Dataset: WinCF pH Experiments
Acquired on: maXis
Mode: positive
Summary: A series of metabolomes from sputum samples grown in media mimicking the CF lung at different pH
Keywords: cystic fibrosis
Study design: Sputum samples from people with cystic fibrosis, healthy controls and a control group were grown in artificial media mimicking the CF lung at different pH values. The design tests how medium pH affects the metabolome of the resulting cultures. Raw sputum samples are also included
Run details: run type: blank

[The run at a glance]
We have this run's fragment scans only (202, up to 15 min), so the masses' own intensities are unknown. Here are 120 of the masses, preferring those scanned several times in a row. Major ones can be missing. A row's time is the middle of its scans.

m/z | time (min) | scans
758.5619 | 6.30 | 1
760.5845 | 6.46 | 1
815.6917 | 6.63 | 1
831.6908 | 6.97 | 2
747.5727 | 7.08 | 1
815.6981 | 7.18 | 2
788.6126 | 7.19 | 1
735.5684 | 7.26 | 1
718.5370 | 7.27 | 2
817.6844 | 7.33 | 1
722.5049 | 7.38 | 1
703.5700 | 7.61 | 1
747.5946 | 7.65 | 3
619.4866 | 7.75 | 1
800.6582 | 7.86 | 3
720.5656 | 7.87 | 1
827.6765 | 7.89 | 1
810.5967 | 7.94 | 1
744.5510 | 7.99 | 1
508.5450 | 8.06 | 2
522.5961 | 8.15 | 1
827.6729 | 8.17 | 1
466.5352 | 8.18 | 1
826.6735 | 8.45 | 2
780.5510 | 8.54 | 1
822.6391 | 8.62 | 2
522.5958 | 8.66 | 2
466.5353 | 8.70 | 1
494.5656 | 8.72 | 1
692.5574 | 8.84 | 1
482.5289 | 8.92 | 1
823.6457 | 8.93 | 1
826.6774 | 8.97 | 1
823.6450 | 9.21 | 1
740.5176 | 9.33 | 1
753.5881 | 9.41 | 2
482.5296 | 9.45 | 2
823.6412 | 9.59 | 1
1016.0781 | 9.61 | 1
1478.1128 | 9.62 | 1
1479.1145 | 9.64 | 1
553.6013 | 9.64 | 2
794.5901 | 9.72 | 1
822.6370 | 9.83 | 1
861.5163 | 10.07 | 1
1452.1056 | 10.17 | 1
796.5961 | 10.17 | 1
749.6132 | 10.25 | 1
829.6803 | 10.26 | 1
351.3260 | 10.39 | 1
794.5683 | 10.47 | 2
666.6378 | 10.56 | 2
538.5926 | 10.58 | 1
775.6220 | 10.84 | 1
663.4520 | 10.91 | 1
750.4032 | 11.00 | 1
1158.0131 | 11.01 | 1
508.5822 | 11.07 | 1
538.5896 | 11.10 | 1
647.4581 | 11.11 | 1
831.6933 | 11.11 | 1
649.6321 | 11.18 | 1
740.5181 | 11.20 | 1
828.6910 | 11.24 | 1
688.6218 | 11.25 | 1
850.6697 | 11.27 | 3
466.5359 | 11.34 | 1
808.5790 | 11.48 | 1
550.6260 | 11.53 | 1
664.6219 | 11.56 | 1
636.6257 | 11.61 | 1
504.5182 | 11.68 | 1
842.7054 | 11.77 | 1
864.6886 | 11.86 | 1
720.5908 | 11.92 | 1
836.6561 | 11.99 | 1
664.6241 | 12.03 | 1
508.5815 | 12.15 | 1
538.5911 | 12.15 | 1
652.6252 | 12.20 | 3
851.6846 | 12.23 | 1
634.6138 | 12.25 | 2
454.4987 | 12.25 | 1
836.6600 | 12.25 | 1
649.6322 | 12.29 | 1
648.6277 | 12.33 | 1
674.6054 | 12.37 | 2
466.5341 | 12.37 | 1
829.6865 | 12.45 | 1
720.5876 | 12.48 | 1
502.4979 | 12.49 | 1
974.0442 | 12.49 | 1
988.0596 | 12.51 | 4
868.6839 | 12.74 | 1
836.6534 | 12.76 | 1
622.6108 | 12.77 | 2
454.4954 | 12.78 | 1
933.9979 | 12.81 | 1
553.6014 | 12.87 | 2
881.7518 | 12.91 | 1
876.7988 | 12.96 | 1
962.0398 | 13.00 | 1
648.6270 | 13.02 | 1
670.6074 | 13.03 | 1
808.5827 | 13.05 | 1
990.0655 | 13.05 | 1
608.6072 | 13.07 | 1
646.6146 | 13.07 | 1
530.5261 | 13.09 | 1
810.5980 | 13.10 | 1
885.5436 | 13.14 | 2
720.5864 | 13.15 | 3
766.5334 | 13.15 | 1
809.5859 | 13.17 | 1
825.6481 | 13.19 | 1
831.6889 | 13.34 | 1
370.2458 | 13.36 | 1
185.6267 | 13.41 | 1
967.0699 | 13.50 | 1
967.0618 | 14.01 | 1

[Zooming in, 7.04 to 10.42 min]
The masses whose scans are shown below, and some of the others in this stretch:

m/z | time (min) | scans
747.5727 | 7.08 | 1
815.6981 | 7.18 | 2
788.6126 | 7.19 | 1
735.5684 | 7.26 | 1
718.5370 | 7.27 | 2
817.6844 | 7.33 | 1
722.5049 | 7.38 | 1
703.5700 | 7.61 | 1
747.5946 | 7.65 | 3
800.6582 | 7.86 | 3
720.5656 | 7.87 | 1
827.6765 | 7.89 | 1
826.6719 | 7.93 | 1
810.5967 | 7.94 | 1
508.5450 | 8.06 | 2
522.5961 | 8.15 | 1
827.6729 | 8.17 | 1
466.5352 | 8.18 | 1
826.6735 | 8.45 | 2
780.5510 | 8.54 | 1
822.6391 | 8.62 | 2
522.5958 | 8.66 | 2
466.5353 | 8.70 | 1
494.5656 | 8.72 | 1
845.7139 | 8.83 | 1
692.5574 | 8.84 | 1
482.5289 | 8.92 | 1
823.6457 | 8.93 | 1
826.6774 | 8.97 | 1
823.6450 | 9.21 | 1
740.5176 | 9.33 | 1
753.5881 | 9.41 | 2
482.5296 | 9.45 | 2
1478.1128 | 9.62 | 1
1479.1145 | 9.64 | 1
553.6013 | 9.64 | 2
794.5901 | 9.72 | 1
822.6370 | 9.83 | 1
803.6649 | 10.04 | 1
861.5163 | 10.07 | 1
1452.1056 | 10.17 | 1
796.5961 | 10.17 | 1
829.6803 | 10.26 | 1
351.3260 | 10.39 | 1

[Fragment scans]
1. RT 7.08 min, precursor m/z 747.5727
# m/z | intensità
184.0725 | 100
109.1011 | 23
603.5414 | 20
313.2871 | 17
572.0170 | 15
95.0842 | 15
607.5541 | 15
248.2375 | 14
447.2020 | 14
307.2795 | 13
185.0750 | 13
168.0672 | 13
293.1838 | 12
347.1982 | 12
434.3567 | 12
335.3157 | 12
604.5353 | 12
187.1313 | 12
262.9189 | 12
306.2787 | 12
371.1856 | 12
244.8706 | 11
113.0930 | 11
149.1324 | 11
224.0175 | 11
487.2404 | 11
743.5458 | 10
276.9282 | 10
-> Small ions: 149.1324 C11H17+, 109.1011 C8H13+. No confident formula. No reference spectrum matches.

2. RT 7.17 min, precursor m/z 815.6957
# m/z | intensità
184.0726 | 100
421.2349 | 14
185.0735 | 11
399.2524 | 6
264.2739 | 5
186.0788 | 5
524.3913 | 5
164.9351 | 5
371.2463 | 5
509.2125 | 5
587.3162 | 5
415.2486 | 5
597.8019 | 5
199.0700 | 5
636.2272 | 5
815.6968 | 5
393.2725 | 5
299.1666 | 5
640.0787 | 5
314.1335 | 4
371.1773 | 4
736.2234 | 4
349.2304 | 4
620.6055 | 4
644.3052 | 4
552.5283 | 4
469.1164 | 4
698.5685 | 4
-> Level 3: SM 42:1;O2 | C47H95N2O6P | [M+H]+.

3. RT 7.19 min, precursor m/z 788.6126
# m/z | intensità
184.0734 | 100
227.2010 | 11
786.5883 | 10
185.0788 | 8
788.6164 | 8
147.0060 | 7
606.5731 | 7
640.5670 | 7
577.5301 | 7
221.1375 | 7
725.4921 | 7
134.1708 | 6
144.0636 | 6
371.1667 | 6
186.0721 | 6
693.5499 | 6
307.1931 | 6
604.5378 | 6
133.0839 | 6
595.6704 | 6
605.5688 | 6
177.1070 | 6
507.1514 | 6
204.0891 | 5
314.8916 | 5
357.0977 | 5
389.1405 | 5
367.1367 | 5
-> C44H87NO8P+; most likely C44H86NO8P as [M+H]+. No structure assigned. Likely class: Glycerophospholipids.
Annotated peaks: 788.6164 C44H87NO8P+ (precursor); 640.5670 C42H74NO3+; 605.5688 C43H73O+; 227.2010 C14H27O2+; 147.0060 CH8O6P+

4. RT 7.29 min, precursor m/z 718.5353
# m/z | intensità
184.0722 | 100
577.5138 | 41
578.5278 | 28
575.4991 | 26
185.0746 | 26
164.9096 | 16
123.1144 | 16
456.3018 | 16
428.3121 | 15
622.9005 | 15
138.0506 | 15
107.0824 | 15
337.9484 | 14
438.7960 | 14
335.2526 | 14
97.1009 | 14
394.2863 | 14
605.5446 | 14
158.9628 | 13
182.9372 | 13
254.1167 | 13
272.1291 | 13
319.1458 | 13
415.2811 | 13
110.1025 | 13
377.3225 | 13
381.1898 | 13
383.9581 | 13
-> Ion formula probably C39H77NO8P+. Likely class: Glycerophospholipids.
Annotated peaks: 578.5278 C33H73NO4P+; 575.4991 C37H67O4+; 456.3018 C25H45O5P+•; 428.3121 C20H47NO6P+; 415.2811 C19H44O7P+; 272.1291 C16H18NO3+; 254.1167 C16H16NO2+; 97.1009 C7H13+

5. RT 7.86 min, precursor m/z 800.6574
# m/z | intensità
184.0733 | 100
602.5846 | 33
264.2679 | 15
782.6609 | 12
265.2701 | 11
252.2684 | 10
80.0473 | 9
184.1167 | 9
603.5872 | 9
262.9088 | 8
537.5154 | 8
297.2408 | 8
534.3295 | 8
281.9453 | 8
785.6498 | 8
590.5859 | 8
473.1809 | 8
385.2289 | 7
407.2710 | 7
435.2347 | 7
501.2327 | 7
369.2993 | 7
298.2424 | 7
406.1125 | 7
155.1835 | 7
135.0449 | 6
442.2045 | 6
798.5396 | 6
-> Level 3: PC O-38:2 | C46H90NO7P | [M+H]+.
Annotated peaks: 602.5846 C40H76NO2+; 590.5859 C39H76NO2+; 369.2993 C22H41O4+; 297.2408 C18H33O3+; 264.2679 C18H34N+; 252.2684 C17H34N+; 135.0449 C8H7O2+

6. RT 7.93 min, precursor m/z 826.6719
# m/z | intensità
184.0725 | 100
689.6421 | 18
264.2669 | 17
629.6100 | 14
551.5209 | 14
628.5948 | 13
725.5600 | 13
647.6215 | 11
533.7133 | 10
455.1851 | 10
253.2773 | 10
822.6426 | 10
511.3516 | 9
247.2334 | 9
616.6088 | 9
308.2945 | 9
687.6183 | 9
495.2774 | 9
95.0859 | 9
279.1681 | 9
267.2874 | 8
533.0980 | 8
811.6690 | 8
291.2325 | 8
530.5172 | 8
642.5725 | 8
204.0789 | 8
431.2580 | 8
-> [M+H]+ of PC O-40:3, C48H92NO7P (rule-based lipid annotation).
Annotated peaks: 689.6421 C45H85O4+; 511.3516 C29H52O5P+; 308.2945 C20H38NO+; 291.2325 C19H31O2+; 264.2669 C18H34N+; 204.0789 C8H15NO3P+; 95.0859 C7H11+

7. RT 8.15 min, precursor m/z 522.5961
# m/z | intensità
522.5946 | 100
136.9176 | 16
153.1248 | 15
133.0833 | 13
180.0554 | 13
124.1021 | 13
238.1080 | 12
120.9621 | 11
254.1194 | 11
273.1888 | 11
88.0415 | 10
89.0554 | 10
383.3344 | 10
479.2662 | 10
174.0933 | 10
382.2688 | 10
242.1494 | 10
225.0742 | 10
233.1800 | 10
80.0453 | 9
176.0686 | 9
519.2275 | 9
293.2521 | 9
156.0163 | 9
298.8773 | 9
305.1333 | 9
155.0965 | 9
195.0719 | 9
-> Ion formula probably C36H76N+. A better scan would help confirm this. Some main peaks are unassigned, so the spectrum may be mixed.

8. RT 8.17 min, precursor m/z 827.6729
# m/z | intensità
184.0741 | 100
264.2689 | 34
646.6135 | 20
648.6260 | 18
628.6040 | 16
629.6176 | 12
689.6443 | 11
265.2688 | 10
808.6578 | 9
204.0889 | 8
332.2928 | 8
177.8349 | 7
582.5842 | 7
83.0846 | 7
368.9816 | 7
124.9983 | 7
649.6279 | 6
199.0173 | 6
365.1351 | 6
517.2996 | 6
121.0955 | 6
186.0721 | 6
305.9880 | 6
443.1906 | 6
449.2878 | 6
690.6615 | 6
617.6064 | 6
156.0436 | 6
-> Small ions: 83.0846 C6H11+. No confident formula. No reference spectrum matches.

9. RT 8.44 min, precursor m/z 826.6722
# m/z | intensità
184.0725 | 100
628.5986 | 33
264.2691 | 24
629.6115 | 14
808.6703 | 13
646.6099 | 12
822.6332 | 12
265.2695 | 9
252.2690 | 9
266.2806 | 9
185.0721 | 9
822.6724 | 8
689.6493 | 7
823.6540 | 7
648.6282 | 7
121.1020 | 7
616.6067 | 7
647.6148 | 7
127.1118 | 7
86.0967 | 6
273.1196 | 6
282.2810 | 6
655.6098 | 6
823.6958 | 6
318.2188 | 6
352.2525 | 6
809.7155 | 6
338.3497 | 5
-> ether phosphatidylcholine; PC O-40:3; C48H92NO7P; [M+H]+.
Annotated peaks: 648.6282 C42H82NO3+; 647.6148 C46H79O+; 646.6099 C42H80NO3+; 318.2188 C16H33NO3P+; 264.2691 C18H34N+; 252.2690 C17H34N+; 127.1118 C8H15O+; 121.1020 C9H13+; 86.0967 C5H12N+

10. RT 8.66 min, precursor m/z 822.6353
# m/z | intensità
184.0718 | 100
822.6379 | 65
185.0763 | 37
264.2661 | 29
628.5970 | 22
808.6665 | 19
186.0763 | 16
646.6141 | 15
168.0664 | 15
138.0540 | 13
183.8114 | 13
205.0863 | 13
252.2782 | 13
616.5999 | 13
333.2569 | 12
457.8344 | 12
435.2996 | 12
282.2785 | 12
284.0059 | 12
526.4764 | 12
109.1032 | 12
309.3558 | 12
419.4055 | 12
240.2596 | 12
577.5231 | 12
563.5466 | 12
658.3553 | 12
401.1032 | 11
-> Ion formula probably C48H89NO7P+. A better scan would help confirm this.

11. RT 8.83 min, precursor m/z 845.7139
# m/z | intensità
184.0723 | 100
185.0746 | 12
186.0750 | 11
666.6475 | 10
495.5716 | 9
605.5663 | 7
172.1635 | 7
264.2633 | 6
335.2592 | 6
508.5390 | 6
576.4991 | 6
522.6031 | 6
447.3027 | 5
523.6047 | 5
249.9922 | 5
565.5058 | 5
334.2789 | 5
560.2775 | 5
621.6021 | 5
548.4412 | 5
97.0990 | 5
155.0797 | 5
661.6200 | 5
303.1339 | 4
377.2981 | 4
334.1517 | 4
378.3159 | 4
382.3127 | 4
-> Tentatively the lipid PC O-40:2 (C48H94NO7P, [M+NH4]+). A better scan would help confirm this.
Annotated peaks: 661.6200 C42H81N2O3+; 565.5058 C31H70N2O4P+; 548.4412 C30H63NO5P+; 378.3159 C27H40N+

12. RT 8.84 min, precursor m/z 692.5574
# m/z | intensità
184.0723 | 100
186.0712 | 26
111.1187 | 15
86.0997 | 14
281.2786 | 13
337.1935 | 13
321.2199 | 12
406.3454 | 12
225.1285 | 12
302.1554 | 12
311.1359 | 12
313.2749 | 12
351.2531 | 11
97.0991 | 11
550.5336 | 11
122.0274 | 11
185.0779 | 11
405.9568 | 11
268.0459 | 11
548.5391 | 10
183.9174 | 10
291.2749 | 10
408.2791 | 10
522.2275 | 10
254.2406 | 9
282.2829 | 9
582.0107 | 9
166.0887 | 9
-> Lipid: PC O-30:0 (C38H78NO7P, [M+H]+).
Annotated peaks: 548.5391 C36H70NO2+; 406.3454 C22H49NO3P+; 351.2531 C21H35O4+; 313.2749 C19H37O3+; 225.1285 C16H17O+

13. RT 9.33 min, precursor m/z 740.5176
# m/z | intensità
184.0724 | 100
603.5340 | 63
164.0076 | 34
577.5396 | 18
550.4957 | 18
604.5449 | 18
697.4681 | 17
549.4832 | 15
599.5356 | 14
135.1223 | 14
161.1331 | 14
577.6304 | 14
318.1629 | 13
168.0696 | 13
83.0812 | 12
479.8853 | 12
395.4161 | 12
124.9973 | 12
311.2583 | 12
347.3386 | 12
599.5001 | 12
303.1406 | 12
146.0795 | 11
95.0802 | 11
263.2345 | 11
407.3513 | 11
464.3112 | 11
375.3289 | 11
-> Ion formula probably C41H75NO8P+. A better scan would help confirm this.
Annotated peaks: 697.4681 C38H68NO8P+•; 603.5340 C39H71O4+; 599.5356 C40H71O3+; 599.5001 C39H67O4+; 464.3112 C23H47NO6P+; 407.3513 C26H47O3+; 311.2583 C19H35O3+; 161.1331 C12H17+

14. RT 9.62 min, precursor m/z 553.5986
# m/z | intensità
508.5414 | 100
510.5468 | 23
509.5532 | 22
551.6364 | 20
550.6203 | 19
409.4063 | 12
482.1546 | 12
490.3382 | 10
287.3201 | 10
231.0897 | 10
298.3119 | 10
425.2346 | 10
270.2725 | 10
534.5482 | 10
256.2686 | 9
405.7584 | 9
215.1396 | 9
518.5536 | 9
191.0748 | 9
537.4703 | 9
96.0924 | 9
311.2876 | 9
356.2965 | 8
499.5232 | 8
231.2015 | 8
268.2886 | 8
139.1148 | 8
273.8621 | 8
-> Mass differences fit C2H7N to 508.5414. No confident formula. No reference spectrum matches.

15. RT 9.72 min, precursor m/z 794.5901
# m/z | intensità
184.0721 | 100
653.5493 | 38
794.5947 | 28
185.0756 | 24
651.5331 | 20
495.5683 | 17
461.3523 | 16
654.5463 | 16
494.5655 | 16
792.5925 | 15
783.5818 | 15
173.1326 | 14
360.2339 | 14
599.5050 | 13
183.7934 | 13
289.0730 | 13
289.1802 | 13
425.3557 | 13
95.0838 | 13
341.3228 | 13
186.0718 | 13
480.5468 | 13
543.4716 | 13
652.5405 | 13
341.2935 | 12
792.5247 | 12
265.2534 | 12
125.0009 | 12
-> Ion formula probably C42H85NO10P+.
Annotated peaks: 654.5463 C35H77NO7P+; 653.5493 C36H78O7P+; 652.5405 C39H75NO4P+; 651.5331 C36H76O7P+; 599.5050 C39H67O4+; 494.5655 C34H72N+; 480.5468 C33H70N+; 360.2339 C25H30NO+; 289.1802 C18H25O3+; 265.2534 C18H33O+; 173.1326 C13H17+

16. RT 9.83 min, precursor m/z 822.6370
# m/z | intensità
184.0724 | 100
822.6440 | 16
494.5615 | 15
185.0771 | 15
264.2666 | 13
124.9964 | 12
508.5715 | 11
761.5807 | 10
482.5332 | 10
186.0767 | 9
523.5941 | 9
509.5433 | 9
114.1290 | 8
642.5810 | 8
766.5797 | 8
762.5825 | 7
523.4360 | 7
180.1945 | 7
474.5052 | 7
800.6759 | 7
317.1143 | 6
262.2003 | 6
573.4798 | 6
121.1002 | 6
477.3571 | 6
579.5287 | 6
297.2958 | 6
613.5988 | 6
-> Level 3: PC O-40:5 | C48H88NO7P | [M+H]+.
Annotated peaks: 822.6440 C48H89NO7P+ (precursor); 762.5825 C45H81NO6P+; 761.5807 C46H82O6P+; 642.5810 C42H76NO3+; 474.5052 C33H64N+; 317.1143 C14H22O6P+; 264.2666 C18H34N+; 262.2003 C13H28NO4+; 121.1002 C9H13+

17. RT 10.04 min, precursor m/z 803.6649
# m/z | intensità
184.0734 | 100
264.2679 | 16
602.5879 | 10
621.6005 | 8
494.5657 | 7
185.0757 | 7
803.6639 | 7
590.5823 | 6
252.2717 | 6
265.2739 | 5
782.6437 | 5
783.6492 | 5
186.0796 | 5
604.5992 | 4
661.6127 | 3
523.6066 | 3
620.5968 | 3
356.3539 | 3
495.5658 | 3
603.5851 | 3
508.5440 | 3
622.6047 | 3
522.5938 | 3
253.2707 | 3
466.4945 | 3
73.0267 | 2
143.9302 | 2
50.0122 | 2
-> Ion formula probably C45H92N2O7P+.
Annotated peaks: 803.6639 C45H92N2O7P+ (precursor); 602.5879 C40H76NO2+; 494.5657 C34H72N+; 264.2679 C18H34N+

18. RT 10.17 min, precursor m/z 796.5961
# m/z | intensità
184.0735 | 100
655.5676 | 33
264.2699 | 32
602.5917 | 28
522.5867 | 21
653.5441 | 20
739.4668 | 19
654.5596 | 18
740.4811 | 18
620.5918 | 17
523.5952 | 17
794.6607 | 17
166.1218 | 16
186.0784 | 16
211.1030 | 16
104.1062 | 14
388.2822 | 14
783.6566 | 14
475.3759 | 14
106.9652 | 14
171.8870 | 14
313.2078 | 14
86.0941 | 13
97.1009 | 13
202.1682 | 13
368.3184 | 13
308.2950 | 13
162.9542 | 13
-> Small ions: 104.1062 C5H14NO+, 97.1009 C7H13+. No confident formula. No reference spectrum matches.

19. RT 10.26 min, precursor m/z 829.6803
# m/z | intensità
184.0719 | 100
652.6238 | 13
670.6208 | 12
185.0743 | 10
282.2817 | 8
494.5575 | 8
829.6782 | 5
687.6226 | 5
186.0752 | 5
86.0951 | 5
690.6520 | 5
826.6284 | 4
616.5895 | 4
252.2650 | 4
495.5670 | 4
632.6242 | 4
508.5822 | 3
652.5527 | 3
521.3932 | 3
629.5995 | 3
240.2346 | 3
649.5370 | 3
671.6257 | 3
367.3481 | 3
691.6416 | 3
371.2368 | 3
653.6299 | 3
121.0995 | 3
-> Ion formula probably C47H94N2O7P+.
Annotated peaks: 829.6782 C47H94N2O7P+ (precursor); 690.6520 C41H89NO4P+; 652.6238 C41H82NO4+

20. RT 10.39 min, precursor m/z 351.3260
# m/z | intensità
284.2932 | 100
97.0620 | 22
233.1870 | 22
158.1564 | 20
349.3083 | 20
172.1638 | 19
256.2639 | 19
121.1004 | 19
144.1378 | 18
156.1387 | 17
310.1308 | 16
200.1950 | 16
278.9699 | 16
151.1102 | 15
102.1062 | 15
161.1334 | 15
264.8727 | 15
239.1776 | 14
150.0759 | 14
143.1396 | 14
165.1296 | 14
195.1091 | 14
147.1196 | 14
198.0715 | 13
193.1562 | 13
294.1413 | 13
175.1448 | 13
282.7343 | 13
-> Small ions: 121.1004 C9H13+. No confident formula. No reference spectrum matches.

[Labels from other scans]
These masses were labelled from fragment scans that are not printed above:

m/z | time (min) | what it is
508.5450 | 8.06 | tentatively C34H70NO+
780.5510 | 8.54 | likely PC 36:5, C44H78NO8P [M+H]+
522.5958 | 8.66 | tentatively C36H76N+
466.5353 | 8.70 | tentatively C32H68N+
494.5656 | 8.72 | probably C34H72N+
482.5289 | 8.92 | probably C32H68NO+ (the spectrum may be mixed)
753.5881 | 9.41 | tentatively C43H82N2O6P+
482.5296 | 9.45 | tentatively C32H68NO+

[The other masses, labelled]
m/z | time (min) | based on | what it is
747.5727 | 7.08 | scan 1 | no label
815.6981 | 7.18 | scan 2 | SM 42:1;O2, C47H95N2O6P [M+H]+
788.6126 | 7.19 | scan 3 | probably C44H86NO8P [M+H]+
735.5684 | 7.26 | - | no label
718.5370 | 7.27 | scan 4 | tentatively C39H77NO8P+
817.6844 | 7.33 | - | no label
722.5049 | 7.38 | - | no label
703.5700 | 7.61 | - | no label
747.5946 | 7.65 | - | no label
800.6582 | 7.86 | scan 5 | PC O-38:2, C46H90NO7P [M+H]+
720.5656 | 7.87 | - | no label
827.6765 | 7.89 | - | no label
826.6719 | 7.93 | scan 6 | PC O-40:3, C48H92NO7P [M+H]+
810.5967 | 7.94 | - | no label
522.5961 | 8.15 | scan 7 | tentatively C36H76N+ (the spectrum may be mixed)
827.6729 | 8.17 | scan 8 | no label
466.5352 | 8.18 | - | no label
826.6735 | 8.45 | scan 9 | PC O-40:3, C48H92NO7P [M+H]+
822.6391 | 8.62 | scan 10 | tentatively C48H89NO7P+
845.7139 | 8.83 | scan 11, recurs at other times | tentatively PC O-40:2, C48H94NO7P [M+NH4]+ (perhaps background, or a peak's tail)
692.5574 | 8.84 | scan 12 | PC O-30:0, C38H78NO7P [M+H]+
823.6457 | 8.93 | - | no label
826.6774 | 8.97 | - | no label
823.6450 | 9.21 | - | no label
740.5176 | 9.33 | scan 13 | tentatively C41H75NO8P+
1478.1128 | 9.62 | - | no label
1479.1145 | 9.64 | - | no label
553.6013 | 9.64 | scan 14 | no label
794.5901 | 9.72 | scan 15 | tentatively C42H85NO10P+
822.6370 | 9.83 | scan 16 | PC O-40:5, C48H88NO7P [M+H]+
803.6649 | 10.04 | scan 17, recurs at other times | tentatively C45H92N2O7P+ (perhaps background, or a peak's tail)
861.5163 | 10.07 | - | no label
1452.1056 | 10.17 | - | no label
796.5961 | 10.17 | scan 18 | no label
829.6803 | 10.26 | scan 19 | tentatively C47H94N2O7P+
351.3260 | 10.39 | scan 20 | no label